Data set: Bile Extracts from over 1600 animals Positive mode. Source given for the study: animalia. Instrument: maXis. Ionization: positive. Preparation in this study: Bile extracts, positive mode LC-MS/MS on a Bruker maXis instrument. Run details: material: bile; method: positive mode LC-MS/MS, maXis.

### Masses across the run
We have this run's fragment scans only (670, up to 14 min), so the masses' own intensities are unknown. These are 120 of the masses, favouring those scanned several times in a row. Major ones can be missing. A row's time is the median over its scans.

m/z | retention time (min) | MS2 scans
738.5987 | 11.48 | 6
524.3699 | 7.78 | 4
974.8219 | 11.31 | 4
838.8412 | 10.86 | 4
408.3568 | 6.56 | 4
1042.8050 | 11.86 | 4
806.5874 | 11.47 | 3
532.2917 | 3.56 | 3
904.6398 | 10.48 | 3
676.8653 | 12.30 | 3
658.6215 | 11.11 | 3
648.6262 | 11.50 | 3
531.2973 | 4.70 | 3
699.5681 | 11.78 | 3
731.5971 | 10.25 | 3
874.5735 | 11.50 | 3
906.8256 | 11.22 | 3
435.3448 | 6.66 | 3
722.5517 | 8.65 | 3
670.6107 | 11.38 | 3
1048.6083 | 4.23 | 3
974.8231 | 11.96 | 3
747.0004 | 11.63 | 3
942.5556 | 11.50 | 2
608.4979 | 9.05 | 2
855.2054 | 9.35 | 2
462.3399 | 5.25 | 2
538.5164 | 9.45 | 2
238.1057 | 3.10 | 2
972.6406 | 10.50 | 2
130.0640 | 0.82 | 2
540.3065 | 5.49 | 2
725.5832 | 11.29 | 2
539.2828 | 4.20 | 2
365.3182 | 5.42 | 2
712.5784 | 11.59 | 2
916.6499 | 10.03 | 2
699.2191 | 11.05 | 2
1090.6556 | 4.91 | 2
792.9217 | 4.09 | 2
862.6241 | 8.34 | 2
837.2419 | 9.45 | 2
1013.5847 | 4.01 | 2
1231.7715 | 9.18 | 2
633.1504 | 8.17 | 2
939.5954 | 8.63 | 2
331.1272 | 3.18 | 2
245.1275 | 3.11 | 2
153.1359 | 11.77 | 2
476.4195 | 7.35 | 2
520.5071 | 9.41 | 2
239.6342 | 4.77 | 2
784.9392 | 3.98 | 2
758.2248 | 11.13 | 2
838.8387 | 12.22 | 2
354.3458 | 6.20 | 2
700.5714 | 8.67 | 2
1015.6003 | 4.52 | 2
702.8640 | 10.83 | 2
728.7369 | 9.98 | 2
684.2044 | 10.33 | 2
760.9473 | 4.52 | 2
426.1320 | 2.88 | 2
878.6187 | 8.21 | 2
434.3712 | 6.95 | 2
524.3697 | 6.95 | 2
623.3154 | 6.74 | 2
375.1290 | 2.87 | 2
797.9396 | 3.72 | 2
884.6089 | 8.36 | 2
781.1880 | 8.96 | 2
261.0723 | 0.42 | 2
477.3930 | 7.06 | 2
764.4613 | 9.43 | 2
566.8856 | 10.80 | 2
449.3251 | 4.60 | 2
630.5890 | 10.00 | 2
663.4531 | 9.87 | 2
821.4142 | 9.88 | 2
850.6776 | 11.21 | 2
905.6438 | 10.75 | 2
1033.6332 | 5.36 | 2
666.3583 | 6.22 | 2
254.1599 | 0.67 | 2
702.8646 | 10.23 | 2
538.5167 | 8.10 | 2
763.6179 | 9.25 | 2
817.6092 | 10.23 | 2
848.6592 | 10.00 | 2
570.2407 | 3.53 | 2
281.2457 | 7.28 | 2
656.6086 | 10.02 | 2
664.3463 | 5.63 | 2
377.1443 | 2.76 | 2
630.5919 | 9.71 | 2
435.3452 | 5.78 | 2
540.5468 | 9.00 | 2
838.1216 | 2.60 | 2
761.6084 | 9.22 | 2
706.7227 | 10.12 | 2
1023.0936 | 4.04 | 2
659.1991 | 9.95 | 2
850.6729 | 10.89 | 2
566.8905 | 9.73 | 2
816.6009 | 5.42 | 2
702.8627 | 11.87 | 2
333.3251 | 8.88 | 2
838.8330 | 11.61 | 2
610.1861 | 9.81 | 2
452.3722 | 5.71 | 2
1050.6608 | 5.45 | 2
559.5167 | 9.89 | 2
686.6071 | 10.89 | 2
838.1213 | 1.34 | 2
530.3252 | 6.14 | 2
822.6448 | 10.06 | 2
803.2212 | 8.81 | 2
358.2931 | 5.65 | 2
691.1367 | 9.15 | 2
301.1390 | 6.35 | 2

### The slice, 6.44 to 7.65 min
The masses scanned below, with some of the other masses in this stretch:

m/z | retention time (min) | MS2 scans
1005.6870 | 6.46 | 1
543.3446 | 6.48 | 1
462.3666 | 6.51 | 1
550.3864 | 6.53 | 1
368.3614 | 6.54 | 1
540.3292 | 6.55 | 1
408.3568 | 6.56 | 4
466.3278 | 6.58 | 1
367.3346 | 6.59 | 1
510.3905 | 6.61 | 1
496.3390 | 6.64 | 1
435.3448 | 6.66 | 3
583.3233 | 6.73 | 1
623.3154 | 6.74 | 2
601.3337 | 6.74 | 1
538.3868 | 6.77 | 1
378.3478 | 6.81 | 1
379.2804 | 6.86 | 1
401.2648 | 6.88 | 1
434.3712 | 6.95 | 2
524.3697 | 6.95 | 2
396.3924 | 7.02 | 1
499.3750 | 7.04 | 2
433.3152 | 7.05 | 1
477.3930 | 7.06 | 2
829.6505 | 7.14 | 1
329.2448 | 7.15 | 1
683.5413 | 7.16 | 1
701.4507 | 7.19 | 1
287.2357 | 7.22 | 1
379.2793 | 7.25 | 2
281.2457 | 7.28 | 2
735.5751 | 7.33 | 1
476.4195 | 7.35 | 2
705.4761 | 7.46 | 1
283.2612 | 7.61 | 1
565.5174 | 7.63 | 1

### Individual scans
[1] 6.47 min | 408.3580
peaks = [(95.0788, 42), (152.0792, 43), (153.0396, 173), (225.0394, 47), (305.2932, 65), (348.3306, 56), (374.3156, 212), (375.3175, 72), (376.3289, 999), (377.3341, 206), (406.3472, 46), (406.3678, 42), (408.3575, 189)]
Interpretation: Tentative composition C24H46N3O2+. This scan alone may not settle the call. Confidence 0.71.
Peak assignments: 305.2932: C20H37N2+ (C4H9NO2 lost); 374.3156: C23H40N3O+; 376.3289: C23H42N3O+ (CH4O lost); 408.3575: C24H46N3O2+ precursor

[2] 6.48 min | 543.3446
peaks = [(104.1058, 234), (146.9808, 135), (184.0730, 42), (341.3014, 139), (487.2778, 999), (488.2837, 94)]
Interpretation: A weak lead: LPS 18:0, C24H48NO9P, [M+NH4]+. Another ion of the same compound would help confirm this. Confidence 0.53.
Peak assignments: 104.1058: C5H14NO+; 341.3014: C21H41O3+; 487.2778: C20H44N2O9P+ (C4H8 lost)

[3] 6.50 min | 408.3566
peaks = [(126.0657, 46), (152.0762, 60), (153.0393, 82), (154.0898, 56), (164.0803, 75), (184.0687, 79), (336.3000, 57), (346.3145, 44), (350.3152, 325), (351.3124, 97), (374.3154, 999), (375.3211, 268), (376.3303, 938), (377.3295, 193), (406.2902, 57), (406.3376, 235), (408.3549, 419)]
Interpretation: Tentative composition C24H46N3O2+. This scan alone may not settle the call. Confidence 0.71.
Peak assignments: 126.0657: C5H8N3O+; 164.0803: C8H10N3O+; 336.3000: C20H38N3O+ (C4H8O lost); 350.3152: C21H40N3O+ (C3H6O lost); 374.3154: C23H40N3O+; 376.3303: C23H42N3O+ (CH4O lost); 408.3549: C24H46N3O2+ precursor

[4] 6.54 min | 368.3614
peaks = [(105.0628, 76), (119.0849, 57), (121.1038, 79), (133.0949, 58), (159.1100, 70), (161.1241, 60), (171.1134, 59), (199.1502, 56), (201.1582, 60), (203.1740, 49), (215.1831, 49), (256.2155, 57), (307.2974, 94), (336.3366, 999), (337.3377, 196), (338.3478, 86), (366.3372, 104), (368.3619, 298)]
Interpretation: Losses from the precursor: CH4O to 336.3366. Fragments with one fitting formula: 133.0949 C5H13N2O2+. Formula: undetermined. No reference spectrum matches.

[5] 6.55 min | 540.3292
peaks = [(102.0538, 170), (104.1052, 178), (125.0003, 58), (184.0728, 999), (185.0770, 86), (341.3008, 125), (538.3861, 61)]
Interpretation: C25H51NO9P+; most likely C25H50NO9P as [M+H]+. No structure assigned. Confidence 0.83. Likely class: Glycerophospholipids.
Peak assignments: 102.0538: C4H8NO2+; 104.1052: C5H14NO+; 125.0003: C2H6O4P+; 341.3008: C21H41O3+ (C4H10NO6P lost)

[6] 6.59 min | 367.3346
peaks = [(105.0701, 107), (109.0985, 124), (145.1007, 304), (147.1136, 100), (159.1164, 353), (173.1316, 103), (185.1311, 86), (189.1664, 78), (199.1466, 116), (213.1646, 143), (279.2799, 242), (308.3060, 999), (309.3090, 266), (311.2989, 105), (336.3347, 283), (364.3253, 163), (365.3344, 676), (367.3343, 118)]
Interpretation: Composition C27H43+; not identified further. This scan alone may not settle the call. Some main peaks are unassigned, so the spectrum may be mixed.

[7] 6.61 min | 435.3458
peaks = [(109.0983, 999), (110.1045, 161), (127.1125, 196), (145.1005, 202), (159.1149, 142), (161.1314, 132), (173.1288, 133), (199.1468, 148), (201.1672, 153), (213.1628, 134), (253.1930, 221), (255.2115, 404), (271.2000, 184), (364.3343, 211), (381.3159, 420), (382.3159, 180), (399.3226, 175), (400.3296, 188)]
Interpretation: Composition C27H47O4+; not identified further. Some main peaks are unassigned, so the spectrum may be mixed.

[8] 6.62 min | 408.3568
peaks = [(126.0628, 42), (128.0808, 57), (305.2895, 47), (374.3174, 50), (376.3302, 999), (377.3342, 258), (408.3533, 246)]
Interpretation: Tentative composition C24H46N3O2+. Confidence 0.73.
Peak assignments: 128.0808: C5H10N3O+; 374.3174: C23H40N3O+; 376.3302: C23H42N3O+ (CH4O lost); 408.3533: C24H46N3O2+ precursor

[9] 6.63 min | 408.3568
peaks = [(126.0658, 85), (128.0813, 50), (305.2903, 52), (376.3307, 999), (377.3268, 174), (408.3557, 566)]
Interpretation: Tentative composition C24H46N3O2+. Confidence 0.73.
Peak assignments: 126.0658: C5H8N3O+; 128.0813: C5H10N3O+; 305.2903: C20H37N2+ (C4H9NO2 lost); 376.3307: C23H42N3O+ (CH4O lost); 408.3557: C24H46N3O2+ precursor

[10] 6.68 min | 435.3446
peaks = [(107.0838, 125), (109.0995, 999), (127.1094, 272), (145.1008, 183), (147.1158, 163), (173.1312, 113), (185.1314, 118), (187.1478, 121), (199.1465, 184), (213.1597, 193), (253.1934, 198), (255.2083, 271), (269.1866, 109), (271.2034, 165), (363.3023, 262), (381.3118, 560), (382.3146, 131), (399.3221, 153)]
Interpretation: Composition C27H47O4+; not identified further. Confidence 1.00. Likely class: Steroids and steroid derivatives.
Peak assignments: 107.0838: C8H11+; 109.0995: C8H13+; 127.1094: C8H15O+; 145.1008: C11H13+; 147.1158: C11H15+; 173.1312: C13H17+; 185.1314: C14H17+; 187.1478: C14H19+; 199.1465: C15H19+; 363.3023: C27H39+; 381.3118: C27H41O+ (3 H2O lost); 399.3221: C27H43O2+ (2 H2O lost)

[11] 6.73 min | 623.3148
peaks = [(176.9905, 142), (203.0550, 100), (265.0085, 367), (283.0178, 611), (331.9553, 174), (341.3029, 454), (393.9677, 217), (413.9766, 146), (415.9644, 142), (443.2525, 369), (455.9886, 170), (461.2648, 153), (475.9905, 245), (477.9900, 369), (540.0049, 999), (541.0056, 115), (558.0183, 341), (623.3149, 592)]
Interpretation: Composition C27H53NaO12P+; not identified further. This scan alone may not settle the call.

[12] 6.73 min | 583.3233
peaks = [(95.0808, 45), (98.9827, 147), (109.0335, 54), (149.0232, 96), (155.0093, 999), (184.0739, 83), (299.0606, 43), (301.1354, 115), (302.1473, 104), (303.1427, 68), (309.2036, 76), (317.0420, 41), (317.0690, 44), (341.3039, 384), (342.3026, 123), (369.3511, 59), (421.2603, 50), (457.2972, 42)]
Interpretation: Likely the lipid LPI 18:0 (C27H53O12P, [M+H-H2O]+). This scan alone may not settle the call. Confidence 0.79.
Peak assignments: 98.9827: H4O4P+; 149.0232: C8H5O3+; 155.0093: C3H8O5P+; 303.1427: C14H23O7+; 309.2036: C18H29O4+; 341.3039: C21H41O3+; 421.2603: C24H37O6+

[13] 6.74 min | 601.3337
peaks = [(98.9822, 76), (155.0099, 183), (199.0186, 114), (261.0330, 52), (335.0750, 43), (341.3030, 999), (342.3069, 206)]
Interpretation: Likely the lipid LPI 18:0 (C27H53O12P, [M+H]+). Confidence 0.76.
Peak assignments: 98.9822: H4O4P+; 155.0099: C3H8O5P+; 335.0750: C9H20O11P+; 341.3030: C21H41O3+

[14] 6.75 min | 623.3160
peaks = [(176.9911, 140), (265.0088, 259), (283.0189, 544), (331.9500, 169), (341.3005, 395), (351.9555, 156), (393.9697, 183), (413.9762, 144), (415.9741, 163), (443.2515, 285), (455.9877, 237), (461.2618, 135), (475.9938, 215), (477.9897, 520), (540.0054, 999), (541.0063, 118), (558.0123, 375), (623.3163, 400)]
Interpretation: Elutes with scan 13, and together they fit one molecule, C27H53O12P, as [M+H]+ there and [M+Na]+ here. That would make the ion C27H53NaO12P+.

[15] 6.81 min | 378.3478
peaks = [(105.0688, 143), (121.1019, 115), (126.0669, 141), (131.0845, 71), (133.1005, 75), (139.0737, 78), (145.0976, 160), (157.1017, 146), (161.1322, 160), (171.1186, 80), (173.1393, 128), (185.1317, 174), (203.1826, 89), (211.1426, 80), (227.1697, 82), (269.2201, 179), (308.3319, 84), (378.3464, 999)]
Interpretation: Fragments with one fitting formula: 161.1322 C12H17+, 121.1019 C9H13+. Formula: undetermined. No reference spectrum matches.

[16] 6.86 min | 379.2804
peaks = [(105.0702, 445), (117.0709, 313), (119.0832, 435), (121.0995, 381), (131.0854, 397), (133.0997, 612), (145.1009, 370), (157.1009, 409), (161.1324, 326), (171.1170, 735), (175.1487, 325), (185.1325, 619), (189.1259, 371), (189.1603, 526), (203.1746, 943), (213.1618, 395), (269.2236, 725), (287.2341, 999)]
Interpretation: Tentative composition C21H40NaO4+. Another ion of the same compound would help confirm this. Confidence 0.73.
Peak assignments: 105.0702: C8H9+; 117.0709: C9H9+; 131.0854: C10H11+; 145.1009: C11H13+; 157.1009: C12H13+; 161.1324: C12H17+; 171.1170: C13H15+; 175.1487: C13H19+; 185.1325: C14H17+

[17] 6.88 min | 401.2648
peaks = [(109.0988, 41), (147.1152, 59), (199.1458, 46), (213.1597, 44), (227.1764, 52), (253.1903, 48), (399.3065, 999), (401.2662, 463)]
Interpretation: Tentative composition C25H37O4+. This scan alone may not settle the call. Some main peaks are unassigned, so the spectrum may be mixed.

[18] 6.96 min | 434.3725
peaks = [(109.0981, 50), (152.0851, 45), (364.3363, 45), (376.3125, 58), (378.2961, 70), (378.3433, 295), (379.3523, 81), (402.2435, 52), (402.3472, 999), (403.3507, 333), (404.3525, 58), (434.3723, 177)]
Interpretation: Losses from the precursor: CH4O to 402.3472. Ranked ion formulas (unconfirmed): C26H48N3O2+, score 0.26. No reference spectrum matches.

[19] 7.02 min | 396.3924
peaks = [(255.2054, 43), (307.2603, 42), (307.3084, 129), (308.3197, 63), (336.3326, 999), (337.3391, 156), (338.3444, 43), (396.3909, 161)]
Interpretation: Ranked ion formulas (unconfirmed): C24H50N3O+, score 0.18. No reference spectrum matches.

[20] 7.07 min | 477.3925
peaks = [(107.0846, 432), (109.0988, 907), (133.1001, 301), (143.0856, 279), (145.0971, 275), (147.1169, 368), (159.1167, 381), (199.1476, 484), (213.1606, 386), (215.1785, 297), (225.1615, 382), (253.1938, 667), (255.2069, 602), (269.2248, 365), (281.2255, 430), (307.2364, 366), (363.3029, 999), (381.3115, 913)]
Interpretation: Tentative composition C30H53O4+. Confidence 0.62.
Peak assignments: 107.0846: C8H11+; 109.0988: C8H13+; 133.1001: C10H13+; 143.0856: C11H11+; 147.1169: C11H15+; 159.1167: C12H15+; 199.1476: C15H19+; 213.1606: C16H21+; 215.1785: C16H23+; 225.1615: C17H21+; 253.1938: C19H25+; 255.2069: C19H27+; 363.3029: C27H39+; 381.3115: C27H41O+

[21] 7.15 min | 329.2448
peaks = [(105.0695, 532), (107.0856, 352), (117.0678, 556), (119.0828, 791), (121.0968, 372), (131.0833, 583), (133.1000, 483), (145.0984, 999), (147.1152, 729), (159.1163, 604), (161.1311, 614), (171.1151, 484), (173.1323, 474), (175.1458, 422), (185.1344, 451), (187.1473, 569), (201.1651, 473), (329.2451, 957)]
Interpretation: Composition C22H33O2+; not identified further. Confidence 1.00.
Peak assignments: 105.0695: C8H9+; 107.0856: C8H11+; 117.0678: C9H9+; 131.0833: C10H11+ (C12H22O2 lost); 133.1000: C10H13+ (C12H20O2 lost); 147.1152: C11H15+ (C11H18O2 lost); 159.1163: C12H15+ (C10H18O2 lost); 161.1311: C12H17+ (C10H16O2 lost); 171.1151: C13H15+ (C9H18O2 lost); 173.1323: C13H17+ (C9H16O2 lost); 175.1458: C13H19+ (C9H14O2 lost); 187.1473: C14H19+ (C8H14O2 lost); 329.2451: C22H33O2+ precursor

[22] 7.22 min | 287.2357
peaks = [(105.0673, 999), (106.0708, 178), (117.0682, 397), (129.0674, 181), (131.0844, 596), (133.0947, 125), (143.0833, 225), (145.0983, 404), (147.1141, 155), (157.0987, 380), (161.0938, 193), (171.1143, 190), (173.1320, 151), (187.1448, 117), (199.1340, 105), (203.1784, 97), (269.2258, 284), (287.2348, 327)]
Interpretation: Composition C20H31O+; not identified further. Confidence 1.00.
Peak assignments: 117.0682: C9H9+ (C11H22O lost); 131.0844: C10H11+ (C10H20O lost); 143.0833: C11H11+ (C9H20O lost); 157.0987: C12H13+ (C8H18O lost); 161.0938: C11H13O+ (C9H18 lost); 171.1143: C13H15+ (C7H16O lost); 173.1320: C13H17+ (C7H14O lost); 203.1784: C15H23+ (C5H8O lost); 269.2258: C20H29+ (H2O lost); 287.2348: C20H31O+ precursor

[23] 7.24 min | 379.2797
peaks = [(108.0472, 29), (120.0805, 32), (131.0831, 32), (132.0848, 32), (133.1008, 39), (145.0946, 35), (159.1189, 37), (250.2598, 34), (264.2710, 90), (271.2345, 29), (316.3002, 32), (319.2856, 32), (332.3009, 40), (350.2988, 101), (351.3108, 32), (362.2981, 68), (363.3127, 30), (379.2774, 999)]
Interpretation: Fragments with one fitting formula: 133.1008 C10H13+, 120.0805 C8H10N+. Formula: undetermined. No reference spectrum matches.

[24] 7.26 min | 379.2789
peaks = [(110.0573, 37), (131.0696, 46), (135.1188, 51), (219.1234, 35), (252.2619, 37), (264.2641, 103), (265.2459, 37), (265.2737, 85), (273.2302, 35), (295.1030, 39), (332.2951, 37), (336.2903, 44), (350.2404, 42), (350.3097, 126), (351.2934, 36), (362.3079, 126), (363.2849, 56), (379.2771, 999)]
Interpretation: Tentative composition C21H40NaO4+. Another ion of the same compound would help confirm this.

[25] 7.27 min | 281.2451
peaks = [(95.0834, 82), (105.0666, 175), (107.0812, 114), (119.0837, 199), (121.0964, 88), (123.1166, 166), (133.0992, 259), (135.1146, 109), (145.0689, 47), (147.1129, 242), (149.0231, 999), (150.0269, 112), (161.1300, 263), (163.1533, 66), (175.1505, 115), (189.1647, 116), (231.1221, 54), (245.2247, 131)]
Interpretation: Composition C18H33O2+; not identified further. This scan alone may not settle the call. Some main peaks are unassigned, so the spectrum may be mixed.

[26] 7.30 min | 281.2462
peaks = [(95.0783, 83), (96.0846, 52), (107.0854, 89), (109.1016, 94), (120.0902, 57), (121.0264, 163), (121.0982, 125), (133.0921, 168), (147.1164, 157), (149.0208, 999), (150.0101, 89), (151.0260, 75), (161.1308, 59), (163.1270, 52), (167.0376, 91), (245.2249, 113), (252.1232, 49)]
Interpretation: Composition C18H33O2+; not identified further. This scan alone may not settle the call. Some main peaks are unassigned, so the spectrum may be mixed.

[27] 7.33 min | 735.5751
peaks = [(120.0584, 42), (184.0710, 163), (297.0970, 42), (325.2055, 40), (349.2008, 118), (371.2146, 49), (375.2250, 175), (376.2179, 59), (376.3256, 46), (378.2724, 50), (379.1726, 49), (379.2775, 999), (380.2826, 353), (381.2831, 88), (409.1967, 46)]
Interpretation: Tentative composition C42H80NaO8+. Confidence 0.84.
Peak assignments: 349.2008: C20H29O5+; 379.2775: C21H40NaO4+

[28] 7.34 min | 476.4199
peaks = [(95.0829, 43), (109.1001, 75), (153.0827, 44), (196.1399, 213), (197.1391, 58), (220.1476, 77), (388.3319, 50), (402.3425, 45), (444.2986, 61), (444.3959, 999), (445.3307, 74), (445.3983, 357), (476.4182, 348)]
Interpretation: Losses from the precursor: CH4O to 444.3959. Ranked ion formulas (unconfirmed): C29H54N3O2+, score 0.15. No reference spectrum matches.

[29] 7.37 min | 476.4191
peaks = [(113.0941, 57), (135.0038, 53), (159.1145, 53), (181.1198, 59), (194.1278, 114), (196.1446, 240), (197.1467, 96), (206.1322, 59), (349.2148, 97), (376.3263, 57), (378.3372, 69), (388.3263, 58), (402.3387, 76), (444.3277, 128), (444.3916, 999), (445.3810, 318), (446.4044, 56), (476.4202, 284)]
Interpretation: Losses from the precursor: CH4O to 444.3916. Ranked ion formulas (unconfirmed): C29H54N3O2+, score 0.19. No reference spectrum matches.

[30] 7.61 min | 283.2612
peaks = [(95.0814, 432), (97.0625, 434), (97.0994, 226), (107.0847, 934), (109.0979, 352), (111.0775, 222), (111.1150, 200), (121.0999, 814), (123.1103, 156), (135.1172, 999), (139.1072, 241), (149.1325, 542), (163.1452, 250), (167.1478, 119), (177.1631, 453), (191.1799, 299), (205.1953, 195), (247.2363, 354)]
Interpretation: Composition C18H35O2+; not identified further. This scan alone may not settle the call. Confidence 0.96.
Peak assignments: 97.0994: C7H13+ (C11H22O2 lost); 107.0847: C8H11+; 111.1150: C8H15+ (C10H20O2 lost); 121.0999: C9H13+; 135.1172: C10H15+; 149.1325: C11H17+; 205.1953: C15H25+

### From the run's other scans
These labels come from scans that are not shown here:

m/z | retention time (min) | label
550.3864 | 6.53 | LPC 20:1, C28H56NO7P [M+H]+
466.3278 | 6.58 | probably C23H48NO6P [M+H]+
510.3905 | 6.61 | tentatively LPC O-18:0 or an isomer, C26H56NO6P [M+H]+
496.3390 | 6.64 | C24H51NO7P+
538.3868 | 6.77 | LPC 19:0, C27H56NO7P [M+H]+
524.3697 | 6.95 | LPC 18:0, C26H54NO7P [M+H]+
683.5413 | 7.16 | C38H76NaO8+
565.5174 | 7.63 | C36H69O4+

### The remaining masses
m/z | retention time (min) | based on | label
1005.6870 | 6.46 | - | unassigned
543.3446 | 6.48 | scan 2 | tentatively LPS 18:0, C24H48NO9P [M+NH4]+
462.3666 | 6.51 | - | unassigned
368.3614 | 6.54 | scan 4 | unassigned
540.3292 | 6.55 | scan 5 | probably C25H50NO9P [M+H]+
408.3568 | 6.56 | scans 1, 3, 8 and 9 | tentatively C24H46N3O2+
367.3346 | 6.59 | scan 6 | probably C27H43+ (the spectrum may be mixed)
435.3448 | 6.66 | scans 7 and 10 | probably C27H47O4+ (the spectrum may be mixed)
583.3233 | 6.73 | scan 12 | likely LPI 18:0, C27H53O12P [M+H-H2O]+
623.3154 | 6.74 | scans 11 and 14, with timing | probably [M+Na]+ of the molecule that gives 601.3337 (likely LPI 18:0)
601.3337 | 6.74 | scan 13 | likely LPI 18:0, C27H53O12P [M+H]+
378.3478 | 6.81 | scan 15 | unassigned
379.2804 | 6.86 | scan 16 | tentatively C21H40NaO4+
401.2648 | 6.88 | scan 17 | tentatively C25H37O4+ (the spectrum may be mixed)
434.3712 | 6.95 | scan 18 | unassigned
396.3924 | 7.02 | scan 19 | unassigned
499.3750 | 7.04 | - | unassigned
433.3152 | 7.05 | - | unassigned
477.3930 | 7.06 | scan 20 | tentatively C30H53O4+
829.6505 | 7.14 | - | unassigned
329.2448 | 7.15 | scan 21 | C22H33O2+
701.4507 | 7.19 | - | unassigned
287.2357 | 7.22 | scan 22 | C20H31O+
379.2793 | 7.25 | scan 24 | tentatively C21H40NaO4+
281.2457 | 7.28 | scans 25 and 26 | probably C18H33O2+ (the spectrum may be mixed)
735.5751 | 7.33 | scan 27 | tentatively C42H80NaO8+
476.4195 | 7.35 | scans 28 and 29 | unassigned
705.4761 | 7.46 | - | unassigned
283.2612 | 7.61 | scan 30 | probably C18H35O2+

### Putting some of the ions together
- At 6.74 min, 2 masses probably come from one molecule, likely LPI 18:0 (C27H53O12P): 601.3337 [M+H]+ and 623.3154 [M+Na]+.